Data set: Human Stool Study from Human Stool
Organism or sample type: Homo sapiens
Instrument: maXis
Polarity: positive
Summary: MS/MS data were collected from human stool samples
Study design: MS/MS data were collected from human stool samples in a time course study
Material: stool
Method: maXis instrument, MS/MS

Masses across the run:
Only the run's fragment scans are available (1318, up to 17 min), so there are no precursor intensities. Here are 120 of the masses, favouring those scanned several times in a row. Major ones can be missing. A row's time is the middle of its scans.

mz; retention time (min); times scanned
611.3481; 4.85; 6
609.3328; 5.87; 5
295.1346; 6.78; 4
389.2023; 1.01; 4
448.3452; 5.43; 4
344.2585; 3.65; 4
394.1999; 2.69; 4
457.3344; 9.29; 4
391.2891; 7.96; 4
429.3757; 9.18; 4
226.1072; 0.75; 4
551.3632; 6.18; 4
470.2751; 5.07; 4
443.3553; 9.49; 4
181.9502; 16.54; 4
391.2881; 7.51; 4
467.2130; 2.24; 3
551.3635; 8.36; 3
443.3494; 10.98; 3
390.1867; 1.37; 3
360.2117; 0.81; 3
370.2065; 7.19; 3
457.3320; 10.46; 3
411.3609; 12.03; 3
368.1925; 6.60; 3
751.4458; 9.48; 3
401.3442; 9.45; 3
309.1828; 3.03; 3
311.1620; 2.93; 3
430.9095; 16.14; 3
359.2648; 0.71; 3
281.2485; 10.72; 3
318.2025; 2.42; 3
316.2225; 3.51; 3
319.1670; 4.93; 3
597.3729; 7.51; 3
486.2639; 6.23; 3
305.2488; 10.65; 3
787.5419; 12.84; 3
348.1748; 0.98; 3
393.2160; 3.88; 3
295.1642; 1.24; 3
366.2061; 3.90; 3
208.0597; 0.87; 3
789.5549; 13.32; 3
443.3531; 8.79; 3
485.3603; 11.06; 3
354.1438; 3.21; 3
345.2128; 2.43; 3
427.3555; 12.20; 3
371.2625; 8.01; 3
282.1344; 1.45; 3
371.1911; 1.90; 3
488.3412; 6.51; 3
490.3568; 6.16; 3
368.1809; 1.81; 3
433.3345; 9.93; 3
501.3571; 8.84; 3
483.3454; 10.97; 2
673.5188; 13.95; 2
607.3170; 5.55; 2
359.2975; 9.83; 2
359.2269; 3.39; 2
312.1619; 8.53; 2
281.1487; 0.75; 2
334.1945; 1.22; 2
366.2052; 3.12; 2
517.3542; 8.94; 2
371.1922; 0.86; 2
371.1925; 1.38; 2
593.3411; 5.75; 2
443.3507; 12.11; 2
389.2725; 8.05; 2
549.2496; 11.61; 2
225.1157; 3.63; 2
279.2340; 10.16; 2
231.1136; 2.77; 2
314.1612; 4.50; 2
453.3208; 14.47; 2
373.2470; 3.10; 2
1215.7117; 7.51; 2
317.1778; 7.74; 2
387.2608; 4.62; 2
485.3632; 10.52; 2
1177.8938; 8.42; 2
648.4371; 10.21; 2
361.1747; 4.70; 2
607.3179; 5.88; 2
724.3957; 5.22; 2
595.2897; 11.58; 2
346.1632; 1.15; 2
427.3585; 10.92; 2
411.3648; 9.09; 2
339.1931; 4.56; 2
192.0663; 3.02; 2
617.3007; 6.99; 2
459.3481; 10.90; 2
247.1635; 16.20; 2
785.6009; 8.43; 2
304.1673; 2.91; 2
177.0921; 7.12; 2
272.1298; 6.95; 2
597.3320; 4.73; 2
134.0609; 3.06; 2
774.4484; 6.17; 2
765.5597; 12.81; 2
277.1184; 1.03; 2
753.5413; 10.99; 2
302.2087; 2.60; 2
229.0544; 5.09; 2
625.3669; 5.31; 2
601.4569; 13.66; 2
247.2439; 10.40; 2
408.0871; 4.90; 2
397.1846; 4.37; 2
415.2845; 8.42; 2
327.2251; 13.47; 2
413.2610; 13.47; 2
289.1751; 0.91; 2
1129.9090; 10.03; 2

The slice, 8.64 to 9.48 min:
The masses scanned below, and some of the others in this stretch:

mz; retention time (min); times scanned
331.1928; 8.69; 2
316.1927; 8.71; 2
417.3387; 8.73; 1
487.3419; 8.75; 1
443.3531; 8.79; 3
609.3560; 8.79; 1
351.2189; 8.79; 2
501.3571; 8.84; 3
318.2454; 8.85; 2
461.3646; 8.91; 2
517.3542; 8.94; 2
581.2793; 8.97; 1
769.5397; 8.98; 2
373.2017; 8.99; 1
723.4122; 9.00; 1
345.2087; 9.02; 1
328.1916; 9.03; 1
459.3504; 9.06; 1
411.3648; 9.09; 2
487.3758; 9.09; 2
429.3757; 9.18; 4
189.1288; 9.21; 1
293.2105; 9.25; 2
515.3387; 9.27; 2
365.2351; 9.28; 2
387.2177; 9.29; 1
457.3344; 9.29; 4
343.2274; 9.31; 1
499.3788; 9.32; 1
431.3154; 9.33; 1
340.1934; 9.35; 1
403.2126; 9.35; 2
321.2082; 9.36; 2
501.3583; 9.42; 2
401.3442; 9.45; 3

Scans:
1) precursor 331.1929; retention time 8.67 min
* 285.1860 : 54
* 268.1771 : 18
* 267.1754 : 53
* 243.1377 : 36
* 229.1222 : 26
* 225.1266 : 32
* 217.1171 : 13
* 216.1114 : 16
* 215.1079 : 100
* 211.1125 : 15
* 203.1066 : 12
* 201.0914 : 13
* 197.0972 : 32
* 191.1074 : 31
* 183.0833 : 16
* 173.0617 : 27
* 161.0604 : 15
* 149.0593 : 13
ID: Formula C20H26O4, ion [M+H]+. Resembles carnosol (O1C(=O)C23CCCC(C)(C)C2CC1c1cc(C(C)C)c(O)c(O)c13) but not peak for peak; possibly an isomer. Class: Lipids and lipid-like molecules > Prenol lipids.
Assigned peaks:
m/z 149.0593 C9H9O2+ (loss of C11H18O2)
m/z 191.1074 C12H15O2+ (loss of C8H12O2)
m/z 197.0972 C14H13O+ (loss of C6H14O3)
m/z 201.0914 C13H13O2+ (loss of C7H14O2)
m/z 203.1066 C13H15O2+ (loss of C7H12O2)
m/z 211.1125 C15H15O+ (loss of C5H12O3)
m/z 215.1079 C14H15O2+ (loss of C6H12O2)
m/z 229.1222 C15H17O2+ (loss of C5H10O2)
m/z 243.1377 C16H19O2+ (loss of C4H8O2)
m/z 267.1754 C19H23O+ (loss of CH2O2 + H2O)
m/z 285.1860 C19H25O2+ (loss of CH2O2)

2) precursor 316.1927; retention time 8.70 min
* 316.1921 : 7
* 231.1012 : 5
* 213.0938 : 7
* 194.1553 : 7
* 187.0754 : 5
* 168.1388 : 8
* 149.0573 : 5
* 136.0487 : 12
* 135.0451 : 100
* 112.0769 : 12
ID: [M+H]+ of C19H25NO3, probably piperettine, O=C(CCCCC=Cc1ccc2c(c1)OCO2)N1CCCCC1. (p = 0.77). Likely class: Benzodioxoles.
Assigned peaks:
m/z 112.0769 C6H10NO+
m/z 135.0451 C8H7O2+ (loss of C11H19NO)
m/z 168.1388 C10H18NO+ (loss of C9H8O2)
m/z 187.0754 C12H11O2+ (loss of C7H15NO)
m/z 194.1553 C12H20NO+ (loss of C7H6O2)
m/z 231.1012 C14H15O3+ (loss of C5H11N)
m/z 316.1921 C19H26NO3+ precursor
Structure candidates for C19H25NO3 [M+H]+, most likely first:
piperettine, O=C(CCCCC=Cc1ccc2c(c1)OCO2)N1CCCCC1, p=77%
not listed, p=23%

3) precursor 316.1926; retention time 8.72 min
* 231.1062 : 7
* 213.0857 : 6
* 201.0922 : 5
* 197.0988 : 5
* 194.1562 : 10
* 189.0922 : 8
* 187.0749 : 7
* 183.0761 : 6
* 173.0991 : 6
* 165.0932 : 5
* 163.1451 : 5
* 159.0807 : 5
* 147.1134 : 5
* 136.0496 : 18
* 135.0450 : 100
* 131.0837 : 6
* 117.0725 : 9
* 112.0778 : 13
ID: Composition C19H26NO3+; not identified further. (p = 0.98).
Assigned peaks:
m/z 135.0450 C8H7O2+ (loss of C11H19NO)
m/z 159.0807 C11H11O+ (loss of C8H15NO2)
m/z 189.0922 C12H13O2+ (loss of C7H13NO)
m/z 201.0922 C13H13O2+ (loss of C6H13NO)

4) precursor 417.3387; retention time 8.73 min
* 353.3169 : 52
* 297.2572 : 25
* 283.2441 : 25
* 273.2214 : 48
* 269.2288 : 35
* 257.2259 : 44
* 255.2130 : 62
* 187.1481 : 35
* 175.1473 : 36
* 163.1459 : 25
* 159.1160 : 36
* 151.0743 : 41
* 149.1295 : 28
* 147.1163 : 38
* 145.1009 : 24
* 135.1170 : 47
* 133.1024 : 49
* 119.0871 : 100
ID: Composition C27H45O3+; not identified further. This scan alone may not settle the call.

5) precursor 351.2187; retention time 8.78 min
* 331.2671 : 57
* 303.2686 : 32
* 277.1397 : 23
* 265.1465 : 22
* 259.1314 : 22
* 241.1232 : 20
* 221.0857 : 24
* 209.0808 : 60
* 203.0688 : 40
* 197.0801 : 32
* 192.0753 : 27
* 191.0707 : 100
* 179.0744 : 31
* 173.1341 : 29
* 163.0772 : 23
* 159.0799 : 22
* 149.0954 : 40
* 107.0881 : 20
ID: Composition C20H31O5+; not identified further. This scan alone may not settle the call. Much of the strong signal is not assigned to this ion.

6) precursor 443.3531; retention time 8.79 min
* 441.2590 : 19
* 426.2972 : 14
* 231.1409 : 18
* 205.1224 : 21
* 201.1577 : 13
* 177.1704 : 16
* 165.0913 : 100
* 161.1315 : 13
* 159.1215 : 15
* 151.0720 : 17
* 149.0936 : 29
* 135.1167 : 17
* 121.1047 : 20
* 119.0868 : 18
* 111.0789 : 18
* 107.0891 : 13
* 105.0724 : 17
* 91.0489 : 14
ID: Ion formula probably C29H47O3+. This scan alone may not settle the call. Much of the strong signal is not assigned to this ion.

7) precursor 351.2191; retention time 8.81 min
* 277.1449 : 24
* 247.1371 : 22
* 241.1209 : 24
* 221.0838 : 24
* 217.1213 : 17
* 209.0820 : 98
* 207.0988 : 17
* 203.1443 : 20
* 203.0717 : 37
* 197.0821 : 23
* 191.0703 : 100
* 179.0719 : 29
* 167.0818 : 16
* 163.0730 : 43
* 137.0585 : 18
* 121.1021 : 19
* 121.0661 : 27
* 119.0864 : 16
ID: Likely formula C20H30O5 ([M+H]+, ion C20H31O5+).

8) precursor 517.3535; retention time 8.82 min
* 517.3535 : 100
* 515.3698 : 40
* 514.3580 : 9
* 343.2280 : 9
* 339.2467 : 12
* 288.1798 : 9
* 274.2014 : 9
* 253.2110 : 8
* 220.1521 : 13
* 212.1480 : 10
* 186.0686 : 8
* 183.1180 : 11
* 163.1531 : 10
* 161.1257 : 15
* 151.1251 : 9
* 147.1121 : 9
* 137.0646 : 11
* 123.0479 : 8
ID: No annotation.

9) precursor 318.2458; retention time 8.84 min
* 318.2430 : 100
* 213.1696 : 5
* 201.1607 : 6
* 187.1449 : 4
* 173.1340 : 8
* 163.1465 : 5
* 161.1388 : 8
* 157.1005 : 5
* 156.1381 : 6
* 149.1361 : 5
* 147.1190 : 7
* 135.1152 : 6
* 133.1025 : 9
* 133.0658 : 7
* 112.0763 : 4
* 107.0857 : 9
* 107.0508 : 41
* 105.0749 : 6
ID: Likely formula C20H31NO2 ([M+H]+, ion C20H32NO2+).

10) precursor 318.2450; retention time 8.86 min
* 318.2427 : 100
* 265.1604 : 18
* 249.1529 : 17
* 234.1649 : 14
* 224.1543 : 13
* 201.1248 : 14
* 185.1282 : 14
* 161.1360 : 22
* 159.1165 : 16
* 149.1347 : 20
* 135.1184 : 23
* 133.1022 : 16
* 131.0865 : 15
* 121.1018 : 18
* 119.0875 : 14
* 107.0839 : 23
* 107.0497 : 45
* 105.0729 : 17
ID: Composition C20H32NO2+; not identified further.

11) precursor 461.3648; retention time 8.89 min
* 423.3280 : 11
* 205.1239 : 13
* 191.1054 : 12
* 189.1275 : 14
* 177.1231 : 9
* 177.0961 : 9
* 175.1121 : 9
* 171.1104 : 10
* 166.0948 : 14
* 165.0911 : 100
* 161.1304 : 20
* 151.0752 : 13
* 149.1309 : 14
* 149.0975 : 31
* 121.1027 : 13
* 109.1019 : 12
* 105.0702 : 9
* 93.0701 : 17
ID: Ion formula probably C29H49O4+. (p = 0.57).
Assigned peaks:
m/z 93.0701 C7H9+
m/z 105.0702 C8H9+
m/z 109.1019 C8H13+
m/z 121.1027 C9H13+
m/z 149.0975 C10H13O+
m/z 151.0752 C9H11O2+
m/z 165.0911 C10H13O2+
m/z 175.1121 C12H15O+
m/z 189.1275 C13H17O+
m/z 205.1239 C13H17O2+
Structure candidates for C29H48O4 [M+H]+, most likely first:
13'-carboxy-alpha-tocopherol, Cc1c(C)c2c(c(C)c1O)CCC(C)(CCCC(C)CCCC(C)CCCC(C)C(=O)O)O2, p=39%
not listed, p=61%

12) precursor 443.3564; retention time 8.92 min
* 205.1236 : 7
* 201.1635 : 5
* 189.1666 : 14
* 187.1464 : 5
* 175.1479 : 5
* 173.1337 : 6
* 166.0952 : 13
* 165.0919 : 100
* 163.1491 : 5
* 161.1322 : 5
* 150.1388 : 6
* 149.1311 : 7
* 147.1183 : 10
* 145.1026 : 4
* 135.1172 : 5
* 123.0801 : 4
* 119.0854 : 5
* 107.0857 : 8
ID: Ion formula probably C29H47O3+. (p = 0.80).
Assigned peaks:
m/z 107.0857 C8H11+
m/z 119.0854 C9H11+
m/z 123.0801 C8H11O+
m/z 135.1172 C10H15+
m/z 145.1026 C11H13+
m/z 147.1183 C11H15+
m/z 161.1322 C12H17+
m/z 163.1491 C12H19+
m/z 165.0919 C10H13O2+
m/z 173.1337 C13H17+
m/z 175.1479 C13H19+
m/z 201.1635 C15H21+
m/z 205.1236 C13H17O2+

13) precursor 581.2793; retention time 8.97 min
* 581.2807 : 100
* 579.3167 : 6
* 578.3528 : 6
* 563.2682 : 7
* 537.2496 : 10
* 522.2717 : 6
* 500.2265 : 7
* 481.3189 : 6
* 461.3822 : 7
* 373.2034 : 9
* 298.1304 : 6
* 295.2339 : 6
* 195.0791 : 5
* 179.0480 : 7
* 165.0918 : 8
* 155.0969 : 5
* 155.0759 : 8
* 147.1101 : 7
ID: Ion C26H39ClFN8O4+; neutral C26H38ClFN8O4, RDBE 11; structure open.
Assigned peaks:
m/z 155.0759 C5H13ClFN2+
m/z 522.2717 C25H39ClN6O4+•
m/z 537.2496 C24H35ClFN8O3+ (loss of C2H4O)
m/z 563.2682 C26H37ClFN8O3+ (loss of H2O)
m/z 581.2807 C26H39ClFN8O4+ precursor

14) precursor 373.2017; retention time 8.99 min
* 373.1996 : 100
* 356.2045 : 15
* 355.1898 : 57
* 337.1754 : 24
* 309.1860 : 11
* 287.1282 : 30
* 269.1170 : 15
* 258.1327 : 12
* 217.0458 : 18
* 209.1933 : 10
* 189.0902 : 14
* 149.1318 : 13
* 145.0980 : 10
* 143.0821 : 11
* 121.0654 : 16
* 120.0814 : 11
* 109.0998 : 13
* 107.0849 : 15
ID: Precursor loses H2O to 355.1898, CH2O2 + H2O to 309.1860. Fragments with one fitting formula: 143.0821 C6H11N2O2+, 120.0814 C8H10N+. Commonly read as 120.0814 (phenylalanine immonium), though other structures fit.

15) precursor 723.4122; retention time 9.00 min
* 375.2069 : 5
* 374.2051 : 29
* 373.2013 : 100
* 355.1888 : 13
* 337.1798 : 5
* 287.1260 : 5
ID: Composition C40H60NaO10+; not identified further. (p = 0.97).
Assigned peaks:
m/z 287.1260 C15H20NaO4+
m/z 355.1888 C20H28NaO4+

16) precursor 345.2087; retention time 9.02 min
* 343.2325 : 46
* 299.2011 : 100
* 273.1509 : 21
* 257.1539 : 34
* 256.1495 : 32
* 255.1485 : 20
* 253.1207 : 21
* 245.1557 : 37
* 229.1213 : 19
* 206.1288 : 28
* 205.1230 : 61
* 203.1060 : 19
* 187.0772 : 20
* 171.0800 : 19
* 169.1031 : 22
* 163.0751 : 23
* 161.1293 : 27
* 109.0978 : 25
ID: Precursor loses CH2O2 to 299.2011.

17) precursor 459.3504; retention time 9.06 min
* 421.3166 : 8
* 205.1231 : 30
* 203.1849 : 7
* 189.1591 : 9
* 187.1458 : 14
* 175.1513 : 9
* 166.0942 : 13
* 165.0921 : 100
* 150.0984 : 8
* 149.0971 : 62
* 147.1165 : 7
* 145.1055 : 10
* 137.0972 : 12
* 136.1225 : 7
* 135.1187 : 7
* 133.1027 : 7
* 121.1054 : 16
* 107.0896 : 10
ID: Composition C29H47O4+; not identified further. (p = 0.92).
Assigned peaks:
m/z 133.1027 C10H13+
m/z 137.0972 C9H13O+
m/z 147.1165 C11H15+
m/z 149.0971 C10H13O+
m/z 165.0921 C10H13O2+
m/z 205.1231 C13H17O2+

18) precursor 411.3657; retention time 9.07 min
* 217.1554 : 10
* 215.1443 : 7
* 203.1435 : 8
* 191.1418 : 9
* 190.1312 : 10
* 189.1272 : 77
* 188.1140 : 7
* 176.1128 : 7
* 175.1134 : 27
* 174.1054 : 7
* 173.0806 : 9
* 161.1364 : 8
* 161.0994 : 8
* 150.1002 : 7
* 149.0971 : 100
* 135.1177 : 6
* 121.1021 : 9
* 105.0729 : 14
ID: Ion formula probably C29H47O+. (p = 0.78).
Assigned peaks:
m/z 121.1021 C9H13+
m/z 135.1177 C10H15+
m/z 149.0971 C10H13O+
m/z 175.1134 C12H15O+
m/z 189.1272 C13H17O+
m/z 203.1435 C14H19O+
m/z 215.1443 C15H19O+ (loss of C14H28)
Structure candidates for C29H46O [M+H]+, most likely first:
CC(C)=CCCC(C)CCCC(C)=CCCC1(C)CCc2cc(C)c(C)c(C)c2O1, p=15%
CC(C)CCCC(C)C1CCC2C3CCC4=CC(=O)C5(CC5)CC4(C)C3CCC12C, p=4%
C=C1C(=O)CC2CCC3(C)C4CCC5(C)C(C(C)CCCC(C)C)CCC5C4CC123, p=3%
not listed, p=78%

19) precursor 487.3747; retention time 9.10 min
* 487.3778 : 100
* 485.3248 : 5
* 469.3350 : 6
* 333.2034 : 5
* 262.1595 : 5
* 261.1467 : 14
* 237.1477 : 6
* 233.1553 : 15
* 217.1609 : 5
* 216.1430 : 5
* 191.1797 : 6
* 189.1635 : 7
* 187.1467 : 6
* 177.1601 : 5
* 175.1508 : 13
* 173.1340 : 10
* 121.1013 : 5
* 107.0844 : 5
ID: Fragments with one fitting formula: 173.1340 C13H17+, 121.1013 C9H13+.

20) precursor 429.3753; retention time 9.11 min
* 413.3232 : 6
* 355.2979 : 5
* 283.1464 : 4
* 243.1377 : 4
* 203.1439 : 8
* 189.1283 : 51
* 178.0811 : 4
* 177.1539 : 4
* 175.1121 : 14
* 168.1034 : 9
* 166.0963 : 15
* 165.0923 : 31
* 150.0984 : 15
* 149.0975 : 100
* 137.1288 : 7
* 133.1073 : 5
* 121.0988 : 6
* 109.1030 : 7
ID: Ion formula probably C29H49O2+. (p = 0.89).
Assigned peaks:
m/z 149.0975 C10H13O+
m/z 165.0923 C10H13O2+
m/z 175.1121 C12H15O+
m/z 189.1283 C13H17O+
m/z 203.1439 C14H19O+

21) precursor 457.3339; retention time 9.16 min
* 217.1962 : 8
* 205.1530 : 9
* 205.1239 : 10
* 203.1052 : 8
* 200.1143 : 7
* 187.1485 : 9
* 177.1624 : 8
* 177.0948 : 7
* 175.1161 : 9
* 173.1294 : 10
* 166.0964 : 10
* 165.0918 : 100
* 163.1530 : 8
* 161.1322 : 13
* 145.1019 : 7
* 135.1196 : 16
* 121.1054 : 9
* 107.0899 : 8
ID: Ion formula probably C29H45O4+. (p = 0.82).
Assigned peaks:
m/z 145.1019 C11H13+
m/z 161.1322 C12H17+
m/z 165.0918 C10H13O2+
m/z 187.1485 C14H19+
m/z 205.1239 C13H17O2+
m/z 217.1962 C16H25+
Structure candidates for C29H44O4 [M+H]+, most likely first:
CC(=CCCC(C)=CCCC1(C)CCc2c(C)c(O)c(C)c(C)c2O1)CCC=C(CO)CO, p=39%
not listed, p=61%

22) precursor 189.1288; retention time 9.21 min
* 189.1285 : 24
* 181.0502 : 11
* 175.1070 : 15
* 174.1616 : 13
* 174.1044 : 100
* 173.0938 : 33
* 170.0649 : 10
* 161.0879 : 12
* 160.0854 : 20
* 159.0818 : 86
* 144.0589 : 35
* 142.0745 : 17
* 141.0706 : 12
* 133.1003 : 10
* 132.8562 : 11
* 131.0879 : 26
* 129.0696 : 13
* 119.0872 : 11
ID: Composition C13H17O+; not identified further.

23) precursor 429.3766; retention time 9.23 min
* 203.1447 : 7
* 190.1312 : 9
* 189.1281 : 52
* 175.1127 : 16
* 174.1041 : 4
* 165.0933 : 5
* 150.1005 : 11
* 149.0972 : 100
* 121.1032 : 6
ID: Composition C29H49O2+; not identified further. (p = 1.00). Likely class: Prenol lipids.
Assigned peaks:
m/z 149.0972 C10H13O+
m/z 175.1127 C12H15O+
m/z 189.1281 C13H17O+
m/z 203.1447 C14H19O+

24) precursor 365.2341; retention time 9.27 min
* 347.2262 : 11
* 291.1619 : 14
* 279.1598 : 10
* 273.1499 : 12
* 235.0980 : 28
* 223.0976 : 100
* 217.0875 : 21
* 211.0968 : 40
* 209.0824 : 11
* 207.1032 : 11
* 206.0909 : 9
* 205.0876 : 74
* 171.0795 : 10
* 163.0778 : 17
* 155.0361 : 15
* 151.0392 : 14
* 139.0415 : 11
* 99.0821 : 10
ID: Likely formula C21H32O5 ([M+H]+, ion C21H33O5+). (p = 0.85).
Assigned peaks:
m/z 151.0392 C8H7O3+
m/z 205.0876 C12H13O3+ (loss of C9H20O2)
m/z 207.1032 C12H15O3+ (loss of C9H18O2)
m/z 209.0824 C11H13O4+ (loss of C10H20O)
m/z 211.0968 C11H15O4+ (loss of C10H18O)
m/z 223.0976 C12H15O4+ (loss of C9H18O)
m/z 235.0980 C13H15O4+ (loss of C8H18O)
m/z 279.1598 C16H23O4+ (loss of C5H10O)
m/z 291.1619 C17H23O4+ (loss of C4H10O)
Structure candidates for C21H32O5 [M+H]+, most likely first:
CC(C)=CCC1=C(O)C(O)(CCC(C)C)C(=O)C(C(=O)CC(C)C)=C1O, p=28%
CC(C)=CCC(O)C1(O)C(O)=C(C(=O)CC(C)C)C(=O)C1CC=C(C)C, p=18%
CCC(C)C(=O)C1C(=O)C(CC=C(C)C)C(O)C(O)(CC=C(C)C)C1=O, p=4%
not listed, p=50%

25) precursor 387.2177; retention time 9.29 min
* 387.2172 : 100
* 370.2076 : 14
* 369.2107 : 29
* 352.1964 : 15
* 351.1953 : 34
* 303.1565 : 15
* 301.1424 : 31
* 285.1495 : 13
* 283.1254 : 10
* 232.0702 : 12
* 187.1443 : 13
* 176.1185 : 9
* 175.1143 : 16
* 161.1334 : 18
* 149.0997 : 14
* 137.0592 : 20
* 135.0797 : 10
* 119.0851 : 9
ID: Comes out with scan 24, and the two masses fit one molecule, C21H32O5, as [M+H]+ there and [M+Na]+ here. Going by this scan only: Ion formula probably C23H31O5+. This scan alone may not settle the call.

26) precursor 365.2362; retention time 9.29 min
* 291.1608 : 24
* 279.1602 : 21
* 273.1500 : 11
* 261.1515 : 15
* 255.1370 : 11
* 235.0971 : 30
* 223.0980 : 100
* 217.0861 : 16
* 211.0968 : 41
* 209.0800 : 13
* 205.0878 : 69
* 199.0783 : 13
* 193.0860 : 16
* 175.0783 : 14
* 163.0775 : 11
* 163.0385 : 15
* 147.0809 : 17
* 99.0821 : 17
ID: Likely formula C21H32O5 ([M+H]+, ion C21H33O5+). (p = 0.86).
Assigned peaks:
m/z 147.0809 C10H11O+
m/z 193.0860 C11H13O3+ (loss of C10H20O2)
m/z 205.0878 C12H13O3+ (loss of C9H20O2)
m/z 211.0968 C11H15O4+ (loss of C10H18O)
m/z 223.0980 C12H15O4+ (loss of C9H18O)
m/z 235.0971 C13H15O4+ (loss of C8H18O)
m/z 279.1602 C16H23O4+ (loss of C5H10O)
m/z 291.1608 C17H23O4+ (loss of C4H10O)
Structure candidates for C21H32O5 [M+H]+, most likely first:
CC(C)=CCC1=C(O)C(O)(CCC(C)C)C(=O)C(C(=O)CC(C)C)=C1O, p=28%
CC(C)=CCC(O)C1(O)C(O)=C(C(=O)CC(C)C)C(=O)C1CC=C(C)C, p=18%
CCC(C)C(=O)C1C(=O)C(CC=C(C)C)C(O)C(O)(CC=C(C)C)C1=O, p=4%
not listed, p=50%

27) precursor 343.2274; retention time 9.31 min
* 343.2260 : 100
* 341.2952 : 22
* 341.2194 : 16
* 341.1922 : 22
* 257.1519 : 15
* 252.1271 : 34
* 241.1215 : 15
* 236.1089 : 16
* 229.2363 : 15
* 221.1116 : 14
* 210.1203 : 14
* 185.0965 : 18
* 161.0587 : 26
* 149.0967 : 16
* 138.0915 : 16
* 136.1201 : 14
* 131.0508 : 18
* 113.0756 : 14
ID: Ion formula probably C22H31O3+. This scan alone may not settle the call. Much of the strong signal is not assigned to this ion.

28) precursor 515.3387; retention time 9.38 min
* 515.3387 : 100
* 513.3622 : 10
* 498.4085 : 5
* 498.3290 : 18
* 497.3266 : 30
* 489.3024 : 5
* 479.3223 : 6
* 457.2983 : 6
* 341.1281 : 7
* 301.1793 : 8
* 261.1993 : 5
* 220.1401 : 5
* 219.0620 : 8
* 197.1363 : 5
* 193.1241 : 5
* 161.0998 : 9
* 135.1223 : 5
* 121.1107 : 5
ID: Ion formula probably C29H48NaO6+.

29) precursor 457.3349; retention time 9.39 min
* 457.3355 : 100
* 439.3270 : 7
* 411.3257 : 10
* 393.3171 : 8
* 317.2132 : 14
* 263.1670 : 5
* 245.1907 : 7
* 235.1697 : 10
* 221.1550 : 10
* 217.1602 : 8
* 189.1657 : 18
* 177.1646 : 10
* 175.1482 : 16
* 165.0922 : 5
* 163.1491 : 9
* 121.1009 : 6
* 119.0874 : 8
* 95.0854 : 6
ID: Composition C29H45O4+; not identified further. (p = 1.00).
Assigned peaks:
m/z 95.0854 C7H11+
m/z 121.1009 C9H13+
m/z 163.1491 C12H19+
m/z 165.0922 C10H13O2+
m/z 175.1482 C13H19+
m/z 177.1646 C13H21+
m/z 189.1657 C14H21+
m/z 217.1602 C15H21O+
m/z 221.1550 C14H21O2+
m/z 235.1697 C15H23O2+
m/z 245.1907 C17H25O+
m/z 263.1670 C16H23O3+ (loss of C13H22O)
m/z 317.2132 C20H29O3+ (loss of C9H16O)
m/z 393.3171 C28H41O+ (loss of CH2O2 + H2O)
m/z 411.3257 C28H43O2+ (loss of CH2O2)
m/z 457.3355 C29H45O4+ precursor

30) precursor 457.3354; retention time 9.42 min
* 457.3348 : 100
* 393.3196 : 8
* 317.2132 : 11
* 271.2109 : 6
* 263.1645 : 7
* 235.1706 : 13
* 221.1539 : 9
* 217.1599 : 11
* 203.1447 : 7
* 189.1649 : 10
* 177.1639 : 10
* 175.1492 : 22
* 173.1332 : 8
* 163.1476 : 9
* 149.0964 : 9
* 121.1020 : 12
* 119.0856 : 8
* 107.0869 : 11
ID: Composition C29H45O4+; not identified further. (p = 1.00).
Assigned peaks:
m/z 107.0869 C8H11+
m/z 119.0856 C9H11+
m/z 121.1020 C9H13+
m/z 149.0964 C10H13O+
m/z 173.1332 C13H17+
m/z 175.1492 C13H19+
m/z 177.1639 C13H21+
m/z 189.1649 C14H21+
m/z 203.1447 C14H19O+
m/z 217.1599 C15H21O+
m/z 221.1539 C14H21O2+
m/z 235.1706 C15H23O2+
m/z 263.1645 C16H23O3+ (loss of C13H22O)
m/z 317.2132 C20H29O3+ (loss of C9H16O)
m/z 457.3348 C29H45O4+ precursor

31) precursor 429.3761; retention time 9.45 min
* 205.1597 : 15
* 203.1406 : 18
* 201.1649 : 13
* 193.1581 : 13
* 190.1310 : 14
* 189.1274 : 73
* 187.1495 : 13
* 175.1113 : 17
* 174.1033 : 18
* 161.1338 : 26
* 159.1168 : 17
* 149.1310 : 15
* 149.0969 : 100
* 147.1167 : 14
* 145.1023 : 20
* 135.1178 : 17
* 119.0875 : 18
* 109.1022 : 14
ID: Ion formula probably C29H49O2+. (p = 0.78).
Assigned peaks:
m/z 109.1022 C8H13+
m/z 135.1178 C10H15+
m/z 145.1023 C11H13+
m/z 147.1167 C11H15+
m/z 149.0969 C10H13O+
m/z 159.1168 C12H15+
m/z 161.1338 C12H17+
m/z 187.1495 C14H19+
m/z 189.1274 C13H17O+
m/z 201.1649 C15H21+
m/z 205.1597 C14H21O+

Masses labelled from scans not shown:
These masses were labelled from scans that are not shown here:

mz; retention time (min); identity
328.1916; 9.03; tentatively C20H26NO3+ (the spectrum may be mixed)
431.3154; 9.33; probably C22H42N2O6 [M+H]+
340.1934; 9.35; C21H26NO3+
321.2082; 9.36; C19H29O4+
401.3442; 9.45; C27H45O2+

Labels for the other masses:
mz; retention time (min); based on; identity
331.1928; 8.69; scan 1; tentatively carnosol or an isomer, C20H26O4 [M+H]+
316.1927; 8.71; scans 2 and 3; likely piperettine, C19H25NO3 [M+H]+
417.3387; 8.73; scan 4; probably C27H45O3+
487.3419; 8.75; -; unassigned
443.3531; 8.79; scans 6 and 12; tentatively C29H47O3+ (the spectrum may be mixed)
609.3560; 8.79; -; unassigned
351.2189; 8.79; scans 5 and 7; probably C20H30O5 [M+H]+
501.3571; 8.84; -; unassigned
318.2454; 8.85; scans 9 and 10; probably C20H31NO2 [M+H]+
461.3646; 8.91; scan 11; tentatively C29H49O4+
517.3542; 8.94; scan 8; unassigned
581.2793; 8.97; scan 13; C26H39ClFN8O4+
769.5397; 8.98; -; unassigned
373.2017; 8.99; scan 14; unassigned
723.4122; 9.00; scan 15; C40H60NaO10+
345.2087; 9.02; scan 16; unassigned
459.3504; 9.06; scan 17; C29H47O4+
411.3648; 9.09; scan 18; tentatively C29H47O+
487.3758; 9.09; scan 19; unassigned
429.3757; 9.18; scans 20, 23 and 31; tentatively C29H49O2+
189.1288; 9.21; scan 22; probably C13H17O+
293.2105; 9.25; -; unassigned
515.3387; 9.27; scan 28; tentatively C29H48NaO6+
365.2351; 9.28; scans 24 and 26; probably C21H32O5 [M+H]+
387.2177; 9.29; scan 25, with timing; tentatively C23H31O5+, though it may just be [M+Na]+ of the molecule that gives 365.2351 (C21H32O5)
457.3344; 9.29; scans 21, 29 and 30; tentatively C29H45O4+
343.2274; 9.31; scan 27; tentatively C22H31O3+ (the spectrum may be mixed)
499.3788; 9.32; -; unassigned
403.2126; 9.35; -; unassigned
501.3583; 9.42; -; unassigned